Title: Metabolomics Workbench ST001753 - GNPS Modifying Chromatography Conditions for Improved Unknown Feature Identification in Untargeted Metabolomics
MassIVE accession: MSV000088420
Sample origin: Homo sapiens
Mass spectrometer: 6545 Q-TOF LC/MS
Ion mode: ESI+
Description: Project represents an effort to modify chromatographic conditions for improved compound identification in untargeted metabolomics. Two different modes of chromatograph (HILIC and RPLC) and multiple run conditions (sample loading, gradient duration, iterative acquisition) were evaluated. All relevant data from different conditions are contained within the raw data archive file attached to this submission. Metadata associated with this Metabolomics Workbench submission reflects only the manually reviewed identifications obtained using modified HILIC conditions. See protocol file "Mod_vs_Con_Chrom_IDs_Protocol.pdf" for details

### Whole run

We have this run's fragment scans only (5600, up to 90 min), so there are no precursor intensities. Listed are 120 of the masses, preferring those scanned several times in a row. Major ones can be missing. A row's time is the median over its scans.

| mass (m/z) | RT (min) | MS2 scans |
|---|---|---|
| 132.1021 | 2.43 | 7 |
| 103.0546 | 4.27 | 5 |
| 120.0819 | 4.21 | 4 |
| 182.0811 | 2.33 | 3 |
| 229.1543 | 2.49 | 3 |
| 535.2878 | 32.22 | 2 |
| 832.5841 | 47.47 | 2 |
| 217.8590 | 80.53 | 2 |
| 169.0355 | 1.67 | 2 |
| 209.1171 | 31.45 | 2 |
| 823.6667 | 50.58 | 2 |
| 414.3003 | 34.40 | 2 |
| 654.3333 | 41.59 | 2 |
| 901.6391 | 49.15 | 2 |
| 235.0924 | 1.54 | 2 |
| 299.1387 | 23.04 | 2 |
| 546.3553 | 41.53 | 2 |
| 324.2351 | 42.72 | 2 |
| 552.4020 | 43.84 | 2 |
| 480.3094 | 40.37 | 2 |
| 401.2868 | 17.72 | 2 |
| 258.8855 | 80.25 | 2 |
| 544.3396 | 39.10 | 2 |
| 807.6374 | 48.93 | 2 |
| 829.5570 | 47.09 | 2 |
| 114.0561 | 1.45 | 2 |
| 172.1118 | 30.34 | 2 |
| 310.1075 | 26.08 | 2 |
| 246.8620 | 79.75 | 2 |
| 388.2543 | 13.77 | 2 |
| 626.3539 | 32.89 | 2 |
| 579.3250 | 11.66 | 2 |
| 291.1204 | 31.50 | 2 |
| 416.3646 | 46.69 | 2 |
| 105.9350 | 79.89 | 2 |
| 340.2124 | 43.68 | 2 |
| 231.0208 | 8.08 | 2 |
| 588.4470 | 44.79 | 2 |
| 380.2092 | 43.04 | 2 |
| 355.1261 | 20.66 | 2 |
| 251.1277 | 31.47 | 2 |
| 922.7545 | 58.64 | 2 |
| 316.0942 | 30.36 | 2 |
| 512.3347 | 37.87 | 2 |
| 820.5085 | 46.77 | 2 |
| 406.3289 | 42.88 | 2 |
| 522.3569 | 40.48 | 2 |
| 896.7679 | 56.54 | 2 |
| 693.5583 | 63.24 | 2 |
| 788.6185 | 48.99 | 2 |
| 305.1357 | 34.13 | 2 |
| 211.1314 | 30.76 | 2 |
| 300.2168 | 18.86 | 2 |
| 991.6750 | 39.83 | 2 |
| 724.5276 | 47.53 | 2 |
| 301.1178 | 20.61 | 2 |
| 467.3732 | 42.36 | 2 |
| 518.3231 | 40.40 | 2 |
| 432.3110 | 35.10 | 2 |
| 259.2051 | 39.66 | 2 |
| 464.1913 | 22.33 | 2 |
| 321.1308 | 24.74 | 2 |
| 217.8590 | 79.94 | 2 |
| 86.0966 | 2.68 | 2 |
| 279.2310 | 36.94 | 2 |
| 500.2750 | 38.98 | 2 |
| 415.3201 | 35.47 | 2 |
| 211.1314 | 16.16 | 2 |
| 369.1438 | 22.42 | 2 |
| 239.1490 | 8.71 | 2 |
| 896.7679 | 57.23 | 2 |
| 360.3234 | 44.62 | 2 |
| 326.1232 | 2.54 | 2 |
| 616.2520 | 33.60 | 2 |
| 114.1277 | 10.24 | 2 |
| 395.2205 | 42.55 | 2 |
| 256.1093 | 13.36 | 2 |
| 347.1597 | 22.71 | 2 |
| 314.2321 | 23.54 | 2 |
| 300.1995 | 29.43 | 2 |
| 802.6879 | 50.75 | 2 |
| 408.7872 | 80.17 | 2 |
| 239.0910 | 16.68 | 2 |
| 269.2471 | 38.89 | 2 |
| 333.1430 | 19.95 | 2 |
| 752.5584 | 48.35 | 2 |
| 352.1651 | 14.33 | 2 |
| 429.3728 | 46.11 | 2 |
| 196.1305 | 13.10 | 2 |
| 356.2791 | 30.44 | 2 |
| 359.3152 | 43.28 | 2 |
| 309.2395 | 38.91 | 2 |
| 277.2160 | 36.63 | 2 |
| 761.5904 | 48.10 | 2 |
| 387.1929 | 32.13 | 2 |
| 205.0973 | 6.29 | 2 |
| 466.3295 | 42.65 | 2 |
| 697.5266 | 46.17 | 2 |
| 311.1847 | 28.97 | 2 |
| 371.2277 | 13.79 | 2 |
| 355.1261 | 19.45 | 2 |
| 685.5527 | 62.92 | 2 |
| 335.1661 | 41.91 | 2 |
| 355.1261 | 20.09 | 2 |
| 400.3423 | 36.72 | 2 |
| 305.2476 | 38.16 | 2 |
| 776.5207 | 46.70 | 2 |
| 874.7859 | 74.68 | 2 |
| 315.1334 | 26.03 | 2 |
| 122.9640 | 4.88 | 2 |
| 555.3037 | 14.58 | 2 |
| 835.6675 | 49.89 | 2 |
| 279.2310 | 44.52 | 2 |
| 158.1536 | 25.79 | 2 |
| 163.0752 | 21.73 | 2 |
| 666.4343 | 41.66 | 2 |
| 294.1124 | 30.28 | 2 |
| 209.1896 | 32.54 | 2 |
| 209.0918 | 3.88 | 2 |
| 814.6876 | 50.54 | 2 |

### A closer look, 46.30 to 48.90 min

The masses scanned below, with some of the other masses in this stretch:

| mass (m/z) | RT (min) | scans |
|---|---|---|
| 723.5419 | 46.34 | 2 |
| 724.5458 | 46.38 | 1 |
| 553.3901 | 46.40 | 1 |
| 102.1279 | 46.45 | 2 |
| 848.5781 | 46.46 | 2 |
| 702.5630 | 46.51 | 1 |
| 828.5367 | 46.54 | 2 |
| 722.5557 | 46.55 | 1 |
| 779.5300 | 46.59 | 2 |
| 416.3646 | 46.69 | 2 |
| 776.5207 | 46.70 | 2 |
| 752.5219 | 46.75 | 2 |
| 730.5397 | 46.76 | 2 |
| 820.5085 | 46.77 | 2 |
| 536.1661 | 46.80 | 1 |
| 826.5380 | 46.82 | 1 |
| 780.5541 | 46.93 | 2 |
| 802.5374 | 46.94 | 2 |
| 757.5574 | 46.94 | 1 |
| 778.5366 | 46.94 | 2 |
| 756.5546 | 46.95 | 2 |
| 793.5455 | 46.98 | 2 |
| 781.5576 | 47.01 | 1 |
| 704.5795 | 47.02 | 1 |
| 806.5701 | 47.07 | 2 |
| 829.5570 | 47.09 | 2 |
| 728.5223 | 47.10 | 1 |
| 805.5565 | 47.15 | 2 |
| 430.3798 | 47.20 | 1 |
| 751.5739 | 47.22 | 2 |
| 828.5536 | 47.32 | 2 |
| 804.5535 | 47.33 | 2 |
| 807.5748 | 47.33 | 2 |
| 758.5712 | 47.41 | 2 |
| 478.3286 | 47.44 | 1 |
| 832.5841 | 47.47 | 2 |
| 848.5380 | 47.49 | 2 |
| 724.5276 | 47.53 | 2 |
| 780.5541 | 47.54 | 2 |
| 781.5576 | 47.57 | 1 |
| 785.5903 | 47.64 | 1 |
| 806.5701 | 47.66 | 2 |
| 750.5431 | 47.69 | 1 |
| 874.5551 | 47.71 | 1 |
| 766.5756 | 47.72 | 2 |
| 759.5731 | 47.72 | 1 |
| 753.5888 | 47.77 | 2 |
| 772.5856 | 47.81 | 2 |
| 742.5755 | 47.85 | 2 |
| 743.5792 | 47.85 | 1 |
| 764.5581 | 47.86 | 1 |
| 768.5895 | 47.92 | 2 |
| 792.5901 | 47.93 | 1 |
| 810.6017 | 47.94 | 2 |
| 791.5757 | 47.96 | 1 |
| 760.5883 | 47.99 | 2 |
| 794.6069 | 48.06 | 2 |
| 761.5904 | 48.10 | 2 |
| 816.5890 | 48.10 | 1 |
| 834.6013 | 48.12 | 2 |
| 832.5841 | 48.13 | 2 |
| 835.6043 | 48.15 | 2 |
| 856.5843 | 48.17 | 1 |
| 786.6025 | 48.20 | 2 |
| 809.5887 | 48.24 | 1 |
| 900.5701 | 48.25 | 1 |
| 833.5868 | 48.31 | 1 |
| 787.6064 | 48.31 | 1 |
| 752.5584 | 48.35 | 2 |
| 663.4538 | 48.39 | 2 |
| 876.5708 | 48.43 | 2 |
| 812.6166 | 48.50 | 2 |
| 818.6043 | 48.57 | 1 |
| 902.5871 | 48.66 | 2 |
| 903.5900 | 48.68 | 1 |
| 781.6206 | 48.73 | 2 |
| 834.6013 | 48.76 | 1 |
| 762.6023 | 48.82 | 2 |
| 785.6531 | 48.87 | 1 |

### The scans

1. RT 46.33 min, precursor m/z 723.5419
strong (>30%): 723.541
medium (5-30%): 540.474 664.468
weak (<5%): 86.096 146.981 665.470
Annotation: Tentatively the lipid SM 34:2;O2 (C39H77N2O6P, [M+Na]+). Estimated probability 0.54.
Peak assignments: 723.541: C39H77N2NaO6P+ precursor; 664.468: C36H68NNaO6P+ (C3H9N lost); 86.096: C5H12N+

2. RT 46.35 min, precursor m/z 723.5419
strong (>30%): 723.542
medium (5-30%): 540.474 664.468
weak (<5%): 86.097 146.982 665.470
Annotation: Tentatively the lipid SM 34:2;O2 (C39H77N2O6P, [M+Na]+). Estimated probability 0.54.
Peak assignments: 723.542: C39H77N2NaO6P+ precursor; 664.468: C36H68NNaO6P+ (C3H9N lost); 146.982: C2H5NaO4P+; 86.097: C5H12N+

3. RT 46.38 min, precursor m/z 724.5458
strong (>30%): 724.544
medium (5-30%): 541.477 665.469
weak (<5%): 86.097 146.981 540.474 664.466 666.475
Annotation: Likely the lipid SM 34:2;O2 (C39H77N2O6P, [M+Na]+). What was isolated is the M+1 isotope of that ion. Estimated probability 0.83.

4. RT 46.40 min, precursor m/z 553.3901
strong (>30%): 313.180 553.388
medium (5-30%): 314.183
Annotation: Best ion formula, uncertain: C30H58NaO5S+. Estimated probability 0.71.
Chance of each structure for C30H58O5S [M+Na]+: Didodecyl 3,3'-sulphinylbispropionate, CCCCCCCCCCCCOC(=O)CC[S+]([O-])CCC(=O)OCCCCCCCCCCCC 37%; something else 63%
Peak assignments: 553.388: C30H58NaO5S+ precursor; 313.180: C15H30NaO3S+

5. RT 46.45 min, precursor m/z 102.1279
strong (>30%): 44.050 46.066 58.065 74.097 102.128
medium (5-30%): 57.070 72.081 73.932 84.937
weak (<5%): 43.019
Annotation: [M+H]+ of C6H15N; a weak lead is Triethylamine, CCN(CC)CC or something close to it. Estimated probability 0.50.
Chance of each structure for C6H15N [M+H]+: Triethylamine, CCN(CC)CC 47%; something else 53%
Peak assignments: 102.128: C6H16N+ precursor; 74.097: C4H12N+ (C2H4 lost); 72.081: C4H10N+ (C2H6 lost); 58.065: C3H8N+ (C3H8 lost); 57.070: C4H9+ (C2H7N lost); 46.066: C2H8N+ (C4H8 lost); 44.050: C2H6N+ (C4H10 lost)

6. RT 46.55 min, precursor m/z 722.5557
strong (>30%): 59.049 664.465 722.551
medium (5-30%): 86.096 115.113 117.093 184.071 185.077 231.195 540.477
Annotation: Small ions: 86.096 C5H12N+, 59.049 C3H7O+. No confident formula. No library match.

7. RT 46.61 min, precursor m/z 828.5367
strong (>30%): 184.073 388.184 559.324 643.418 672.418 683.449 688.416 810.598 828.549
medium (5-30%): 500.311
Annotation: Best ion formula, uncertain: C44H79NO11P+. Estimated probability 0.51.
Chance of each structure for C44H78NO11P [M+H]+: CCCCCC=CCC1C(=CC2OC2CCCC(=O)OC(COC(=O)CCCCCCCCCCCCCCC)COP(=O)([O-])OCC[N+](C)(C)C)C(=O)CC1O 45%; something else 55%
Peak assignments: 688.416: C35H63NO10P+; 672.418: C35H63NO9P+; 643.418: C31H64O11P+; 559.324: C25H52O11P+; 500.311: C26H47NO6P+; 184.073: C5H15NO4P+

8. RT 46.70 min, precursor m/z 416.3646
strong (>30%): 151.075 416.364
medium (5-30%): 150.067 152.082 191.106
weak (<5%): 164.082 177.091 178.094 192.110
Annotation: Ranked ion formulas (unconfirmed): C26H46N3O+ 0.17. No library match.

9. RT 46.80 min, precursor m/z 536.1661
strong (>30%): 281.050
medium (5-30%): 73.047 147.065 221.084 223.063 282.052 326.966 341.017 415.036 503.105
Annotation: Likely siloxane background ion. Estimated probability 0.95.

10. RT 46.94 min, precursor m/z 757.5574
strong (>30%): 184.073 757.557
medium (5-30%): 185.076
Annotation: Likely the lipid PC 34:3 (C42H78NO8P, [M+H]+). What was isolated is the M+1 isotope of that ion. Estimated probability 0.84.

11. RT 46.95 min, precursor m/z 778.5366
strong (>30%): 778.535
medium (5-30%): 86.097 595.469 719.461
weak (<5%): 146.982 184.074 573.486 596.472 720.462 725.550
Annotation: Likely the lipid PC 34:3 (C42H78NO8P, [M+Na]+). This ion alone may not settle the call. Estimated probability 0.84.
Peak assignments: 778.535: C42H78NNaO8P+ precursor; 725.550: C42H78O7P+ (NNaO lost); 719.461: C39H69NaO8P+ (C3H9N lost); 146.982: C2H5NaO4P+; 86.097: C5H12N+

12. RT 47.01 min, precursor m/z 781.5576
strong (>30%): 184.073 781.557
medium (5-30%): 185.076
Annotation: Likely the lipid PC 36:5 (C44H78NO8P, [M+H]+). What was isolated is the M+1 isotope of that ion. Estimated probability 0.87.

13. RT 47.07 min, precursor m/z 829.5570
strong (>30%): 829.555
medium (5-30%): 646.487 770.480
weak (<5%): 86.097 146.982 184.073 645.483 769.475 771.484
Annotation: Neutral losses: C3H9N to 770.480. Small ions: 86.097 C5H12N+. No confident formula. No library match.

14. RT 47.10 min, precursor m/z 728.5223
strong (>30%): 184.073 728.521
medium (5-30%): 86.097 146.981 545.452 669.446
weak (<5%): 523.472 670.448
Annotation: Best ion formula, uncertain: C38H76NNaO8P+. Estimated probability 0.87. Likely class: Glycerophospholipids.
Peak assignments: 728.521: C38H76NNaO8P+ precursor; 669.446: C35H67NaO8P+ (C3H9N lost); 146.981: C2H5NaO4P+; 86.097: C5H12N+

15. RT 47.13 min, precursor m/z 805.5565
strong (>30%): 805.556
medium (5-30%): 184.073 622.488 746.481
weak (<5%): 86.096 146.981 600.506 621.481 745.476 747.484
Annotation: Neutral losses: C3H9N to 746.481. Small ions: 86.096 C5H12N+. No confident formula. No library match.

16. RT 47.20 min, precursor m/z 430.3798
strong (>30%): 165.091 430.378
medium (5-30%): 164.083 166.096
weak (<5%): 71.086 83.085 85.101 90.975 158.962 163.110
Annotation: Small ions: 85.101 C6H13+, 83.085 C6H11+, 71.086 C5H11+. Ranked ion formulas (unconfirmed): C27H48N3O+ 0.33. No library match.

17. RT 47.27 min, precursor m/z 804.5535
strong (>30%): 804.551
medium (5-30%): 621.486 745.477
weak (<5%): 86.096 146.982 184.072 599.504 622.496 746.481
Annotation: Ion C44H80NNaO8P+, likely [M+Na]+ of C44H80NO8P; structure open. Estimated probability 0.72.
Peak assignments: 804.551: C44H80NNaO8P+ precursor; 745.477: C41H71NaO8P+ (C3H9N lost); 146.982: C2H5NaO4P+; 86.096: C5H12N+

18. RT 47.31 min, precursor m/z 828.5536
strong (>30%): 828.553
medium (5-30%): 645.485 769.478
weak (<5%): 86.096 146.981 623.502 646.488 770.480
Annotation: Ion C46H80NNaO8P+, likely [M+Na]+ of C46H80NO8P; structure open. Estimated probability 0.88. Likely class: Glycerophospholipids.
Peak assignments: 828.553: C46H80NNaO8P+ precursor; 769.478: C43H71NaO8P+ (C3H9N lost); 146.981: C2H5NaO4P+; 86.096: C5H12N+

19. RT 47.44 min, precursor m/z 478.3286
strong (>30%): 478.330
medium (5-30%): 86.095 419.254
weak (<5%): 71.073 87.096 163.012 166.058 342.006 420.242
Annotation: Tentatively the lipid LPC 16:0 (C24H50NO7P, [M+H-H2O]+). Estimated probability 0.66.
Peak assignments: 478.330: C24H49NO6P+ precursor; 419.254: C21H40O6P+ (C3H9N lost); 86.095: C5H12N+

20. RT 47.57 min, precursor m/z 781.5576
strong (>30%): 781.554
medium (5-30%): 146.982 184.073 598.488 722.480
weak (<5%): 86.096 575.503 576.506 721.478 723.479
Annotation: Best ion formula, uncertain: C42H80NNaO8P+. What was isolated is the M+1 isotope of that ion. Estimated probability 0.73.

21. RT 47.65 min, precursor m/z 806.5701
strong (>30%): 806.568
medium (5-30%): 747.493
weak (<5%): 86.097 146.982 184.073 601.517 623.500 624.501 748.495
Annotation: Likely the lipid PC 36:3 (C44H82NO8P, [M+Na]+). Estimated probability 0.84.
Peak assignments: 806.568: C44H82NNaO8P+ precursor; 747.493: C41H73NaO8P+ (C3H9N lost); 146.982: C2H5NaO4P+; 86.097: C5H12N+

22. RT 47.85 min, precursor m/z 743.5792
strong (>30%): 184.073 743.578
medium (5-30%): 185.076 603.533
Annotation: Likely the lipid PC O-34:3 (C42H80NO7P, [M+H]+). What was isolated is the M+1 isotope of that ion. Estimated probability 0.86.

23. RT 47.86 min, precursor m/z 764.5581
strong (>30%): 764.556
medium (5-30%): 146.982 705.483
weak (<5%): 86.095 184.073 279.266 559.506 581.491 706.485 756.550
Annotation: Best ion formula, uncertain: C42H80NNaO7P+. Estimated probability 0.57. Likely class: Glycerophospholipids.
Peak assignments: 764.556: C42H80NNaO7P+ precursor; 705.483: C39H71NaO7P+ (C3H9N lost); 146.982: C2H5NaO4P+; 86.095: C5H12N+

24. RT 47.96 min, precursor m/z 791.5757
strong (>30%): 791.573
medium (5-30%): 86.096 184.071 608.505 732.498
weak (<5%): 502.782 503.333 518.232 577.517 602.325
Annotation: Neutral losses: C3H9N to 732.498. Small ions: 86.096 C5H12N+. No confident formula. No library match.

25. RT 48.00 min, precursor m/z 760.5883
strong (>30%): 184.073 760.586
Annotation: Ion C42H83NO8P+, likely [M+H]+ of C42H82NO8P; structure open. Estimated probability 0.90. Likely class: Glycerophospholipids.
Peak assignments: 760.586: C42H83NO8P+ precursor; 184.073: C5H15NO4P+

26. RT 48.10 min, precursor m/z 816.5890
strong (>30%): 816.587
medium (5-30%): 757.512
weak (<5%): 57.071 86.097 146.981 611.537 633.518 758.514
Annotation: Ion C46H84NNaO7P+, likely [M+Na]+ of C46H84NO7P; structure open. Estimated probability 0.85. Likely class: Glycerophospholipids.
Peak assignments: 816.587: C46H84NNaO7P+ precursor; 757.512: C43H75NaO7P+ (C3H9N lost); 146.981: C2H5NaO4P+; 86.097: C5H12N+

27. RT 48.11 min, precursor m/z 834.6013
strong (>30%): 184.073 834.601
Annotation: Lipid PC 40:6 (C48H84NO8P, [M+H]+); chains and positions are not fixed. Estimated probability 0.98.
Peak assignments: 834.601: C48H85NO8P+ precursor; 184.073: C5H15NO4P+

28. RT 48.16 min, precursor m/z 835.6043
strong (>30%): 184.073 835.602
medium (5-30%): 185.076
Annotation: Likely the lipid PC 40:6 (C48H84NO8P, [M+H]+). What was isolated is the M+1 isotope of that ion. Estimated probability 0.83.

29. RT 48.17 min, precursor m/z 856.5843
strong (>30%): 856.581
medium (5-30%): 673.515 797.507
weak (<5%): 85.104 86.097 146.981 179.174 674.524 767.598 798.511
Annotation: Appears at about the same time as scan 27, and the two masses fit one molecule, C48H84NO8P, as [M+H]+ there and [M+Na]+ here. That would make the ion C48H84NNaO8P+.
Peak assignments: 856.581: C48H84NNaO8P+ precursor; 797.507: C45H75NaO8P+ (C3H9N lost); 146.981: C2H5NaO4P+; 86.097: C5H12N+

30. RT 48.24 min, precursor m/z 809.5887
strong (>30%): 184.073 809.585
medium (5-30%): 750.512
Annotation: Best ion formula, uncertain: C44H84NNaO8P+. What was isolated is the M+1 isotope of that ion. Estimated probability 0.57.

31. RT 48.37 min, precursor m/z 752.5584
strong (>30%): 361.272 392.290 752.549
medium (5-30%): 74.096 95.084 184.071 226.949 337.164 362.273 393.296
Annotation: Small ions: 74.096 C4H12N+. Ranked ion formulas (unconfirmed): C41H80NNaO7P+ 0.19. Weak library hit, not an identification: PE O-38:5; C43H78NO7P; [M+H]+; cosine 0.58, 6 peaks. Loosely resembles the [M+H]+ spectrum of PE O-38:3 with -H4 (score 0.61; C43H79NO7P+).

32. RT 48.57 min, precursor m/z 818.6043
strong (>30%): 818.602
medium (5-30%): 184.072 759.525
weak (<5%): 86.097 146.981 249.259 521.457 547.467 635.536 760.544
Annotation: Ion C46H86NNaO7P+, likely [M+Na]+ of C46H86NO7P; structure open. Estimated probability 0.89. Likely class: Glycerophospholipids.
Peak assignments: 818.602: C46H86NNaO7P+ precursor; 759.525: C43H77NaO7P+ (C3H9N lost); 249.259: C18H33+; 146.981: C2H5NaO4P+; 86.097: C5H12N+

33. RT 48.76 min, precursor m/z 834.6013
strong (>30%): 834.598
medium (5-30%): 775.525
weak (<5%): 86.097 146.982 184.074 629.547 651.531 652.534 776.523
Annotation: Best ion formula, uncertain: C46H86NNaO8P+. Estimated probability 0.59. Likely class: Glycerophospholipids.
Peak assignments: 834.598: C46H86NNaO8P+ precursor; 776.523: C42H76NNaO8P+ (C4H10 lost); 775.525: C43H77NaO8P+ (C3H9N lost); 146.982: C2H5NaO4P+; 86.097: C5H12N+

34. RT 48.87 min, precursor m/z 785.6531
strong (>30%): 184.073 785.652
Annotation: Likely the lipid SM 40:2;O2 (C45H89N2O6P, [M+H]+). Estimated probability 0.89.
Peak assignments: 785.652: C45H90N2O6P+ precursor; 184.073: C5H15NO4P+

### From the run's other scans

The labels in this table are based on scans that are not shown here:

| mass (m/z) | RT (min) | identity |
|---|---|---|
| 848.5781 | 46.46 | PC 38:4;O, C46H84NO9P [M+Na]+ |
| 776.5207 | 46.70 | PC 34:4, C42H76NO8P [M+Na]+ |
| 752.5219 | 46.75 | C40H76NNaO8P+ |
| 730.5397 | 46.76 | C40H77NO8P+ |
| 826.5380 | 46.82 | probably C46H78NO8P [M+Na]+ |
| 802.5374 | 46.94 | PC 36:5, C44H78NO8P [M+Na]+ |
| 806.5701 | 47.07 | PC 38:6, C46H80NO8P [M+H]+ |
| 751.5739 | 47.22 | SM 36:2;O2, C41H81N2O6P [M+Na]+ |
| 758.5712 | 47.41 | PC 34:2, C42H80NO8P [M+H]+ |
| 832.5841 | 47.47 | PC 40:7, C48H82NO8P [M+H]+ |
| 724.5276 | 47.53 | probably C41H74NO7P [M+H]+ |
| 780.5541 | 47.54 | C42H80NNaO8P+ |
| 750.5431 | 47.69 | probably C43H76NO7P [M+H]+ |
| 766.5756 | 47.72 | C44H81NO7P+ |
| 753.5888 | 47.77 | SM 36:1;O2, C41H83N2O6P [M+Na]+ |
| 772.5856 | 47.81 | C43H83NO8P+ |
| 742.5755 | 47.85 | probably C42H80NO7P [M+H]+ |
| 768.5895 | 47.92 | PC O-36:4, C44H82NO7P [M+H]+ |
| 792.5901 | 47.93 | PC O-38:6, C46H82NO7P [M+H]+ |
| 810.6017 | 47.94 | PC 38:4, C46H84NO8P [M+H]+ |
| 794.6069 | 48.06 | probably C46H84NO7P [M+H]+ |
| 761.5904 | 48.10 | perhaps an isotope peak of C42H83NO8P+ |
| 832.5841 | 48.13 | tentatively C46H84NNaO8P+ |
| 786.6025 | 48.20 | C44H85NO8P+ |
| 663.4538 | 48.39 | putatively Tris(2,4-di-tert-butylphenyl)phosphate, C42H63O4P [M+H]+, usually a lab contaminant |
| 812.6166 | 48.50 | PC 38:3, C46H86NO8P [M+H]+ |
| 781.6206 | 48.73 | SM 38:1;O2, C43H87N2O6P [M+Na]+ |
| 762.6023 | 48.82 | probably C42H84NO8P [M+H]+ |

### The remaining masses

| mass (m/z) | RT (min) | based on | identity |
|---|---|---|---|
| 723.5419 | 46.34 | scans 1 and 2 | tentatively SM 34:2;O2, C39H77N2O6P [M+Na]+ |
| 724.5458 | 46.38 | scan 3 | perhaps an isotope peak of C39H77N2NaO6P+ |
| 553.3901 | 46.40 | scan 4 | tentatively C30H58NaO5S+ |
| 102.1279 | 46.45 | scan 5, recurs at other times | tentatively Triethylamine or an isomer, C6H15N [M+H]+, usually a lab contaminant (perhaps background, or a peak's tail) |
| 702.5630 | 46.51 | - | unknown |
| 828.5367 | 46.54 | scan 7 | tentatively C44H79NO11P+ |
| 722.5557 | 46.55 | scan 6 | unknown |
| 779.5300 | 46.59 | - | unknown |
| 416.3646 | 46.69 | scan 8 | unknown |
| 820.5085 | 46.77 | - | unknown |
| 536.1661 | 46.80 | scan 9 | probably a siloxane background ion |
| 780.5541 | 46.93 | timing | probably [M+H]+ of the molecule that gives 802.5374 (PC 36:5) |
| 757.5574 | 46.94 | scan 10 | perhaps an isotope peak of C42H79NO8P+ |
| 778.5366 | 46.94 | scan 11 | likely PC 34:3, C42H78NO8P [M+Na]+ |
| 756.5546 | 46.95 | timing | probably [M+H]+ of the molecule that gives 778.5366 (likely PC 34:3) |
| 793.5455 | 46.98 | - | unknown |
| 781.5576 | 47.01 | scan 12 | perhaps an isotope peak of C44H79NO8P+ |
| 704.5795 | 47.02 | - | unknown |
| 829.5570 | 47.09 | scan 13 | unknown |
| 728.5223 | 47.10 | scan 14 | tentatively C38H76NNaO8P+ |
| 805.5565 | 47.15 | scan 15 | unknown |
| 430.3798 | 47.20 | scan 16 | unknown |
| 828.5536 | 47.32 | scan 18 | probably C46H80NO8P [M+Na]+ |
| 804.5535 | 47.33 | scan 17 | probably C44H80NO8P [M+Na]+ |
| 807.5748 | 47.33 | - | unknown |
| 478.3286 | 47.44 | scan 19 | tentatively LPC 16:0, C24H50NO7P [M+H-H2O]+ |
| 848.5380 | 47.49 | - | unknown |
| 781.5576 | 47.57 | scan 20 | perhaps an isotope peak of C42H80NNaO8P+ |
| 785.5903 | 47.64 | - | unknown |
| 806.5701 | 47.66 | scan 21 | likely PC 36:3, C44H82NO8P [M+Na]+ |
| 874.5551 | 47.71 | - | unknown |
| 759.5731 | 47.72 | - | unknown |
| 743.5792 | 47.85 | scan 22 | perhaps an isotope peak of C42H81NO7P+ |
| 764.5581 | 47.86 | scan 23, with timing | probably [M+Na]+ of the molecule that gives 742.5755 (C42H80NO7P) |
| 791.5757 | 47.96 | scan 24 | unknown |
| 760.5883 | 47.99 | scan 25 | probably C42H82NO8P [M+H]+ |
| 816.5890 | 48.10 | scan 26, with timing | probably [M+Na]+ of the molecule that gives 794.6069 (C46H84NO7P) |
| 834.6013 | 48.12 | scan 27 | PC 40:6, C48H84NO8P [M+H]+ |
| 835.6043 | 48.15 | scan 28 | perhaps an isotope peak of C48H85NO8P+ |
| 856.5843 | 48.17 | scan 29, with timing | probably [M+Na]+ of the molecule that gives 834.6013 (PC 40:6) |
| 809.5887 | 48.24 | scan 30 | perhaps an isotope peak of C44H84NNaO8P+ |
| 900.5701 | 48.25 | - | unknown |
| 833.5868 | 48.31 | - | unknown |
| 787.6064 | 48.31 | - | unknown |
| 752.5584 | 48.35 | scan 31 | unknown |
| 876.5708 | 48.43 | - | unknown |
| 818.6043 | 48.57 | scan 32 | probably C46H86NO7P [M+Na]+ |
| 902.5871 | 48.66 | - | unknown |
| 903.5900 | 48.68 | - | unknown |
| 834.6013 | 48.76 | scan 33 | tentatively C46H86NNaO8P+ |
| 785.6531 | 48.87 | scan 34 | likely SM 40:2;O2, C45H89N2O6P [M+H]+ |

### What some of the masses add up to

- At 46.94 min, 2 masses probably come from one molecule, PC 36:5 (C44H78NO8P): 802.5374 [M+Na]+ and 780.5541 [M+H]+.
- At 46.94 min, 2 masses probably come from one molecule, likely PC 34:3 (C42H78NO8P): 778.5366 [M+Na]+ and 756.5546 [M+H]+.
- At 47.85 min, 2 masses probably come from one molecule, C42H80NO7P: 742.5755 [M+H]+ and 764.5581 [M+Na]+.
- At 48.06 min, 2 masses probably come from one molecule, C46H84NO7P: 794.6069 [M+H]+ and 816.5890 [M+Na]+.
- At 48.12 min, 2 masses probably come from one molecule, PC 40:6 (C48H84NO8P): 834.6013 [M+H]+ and 856.5843 [M+Na]+.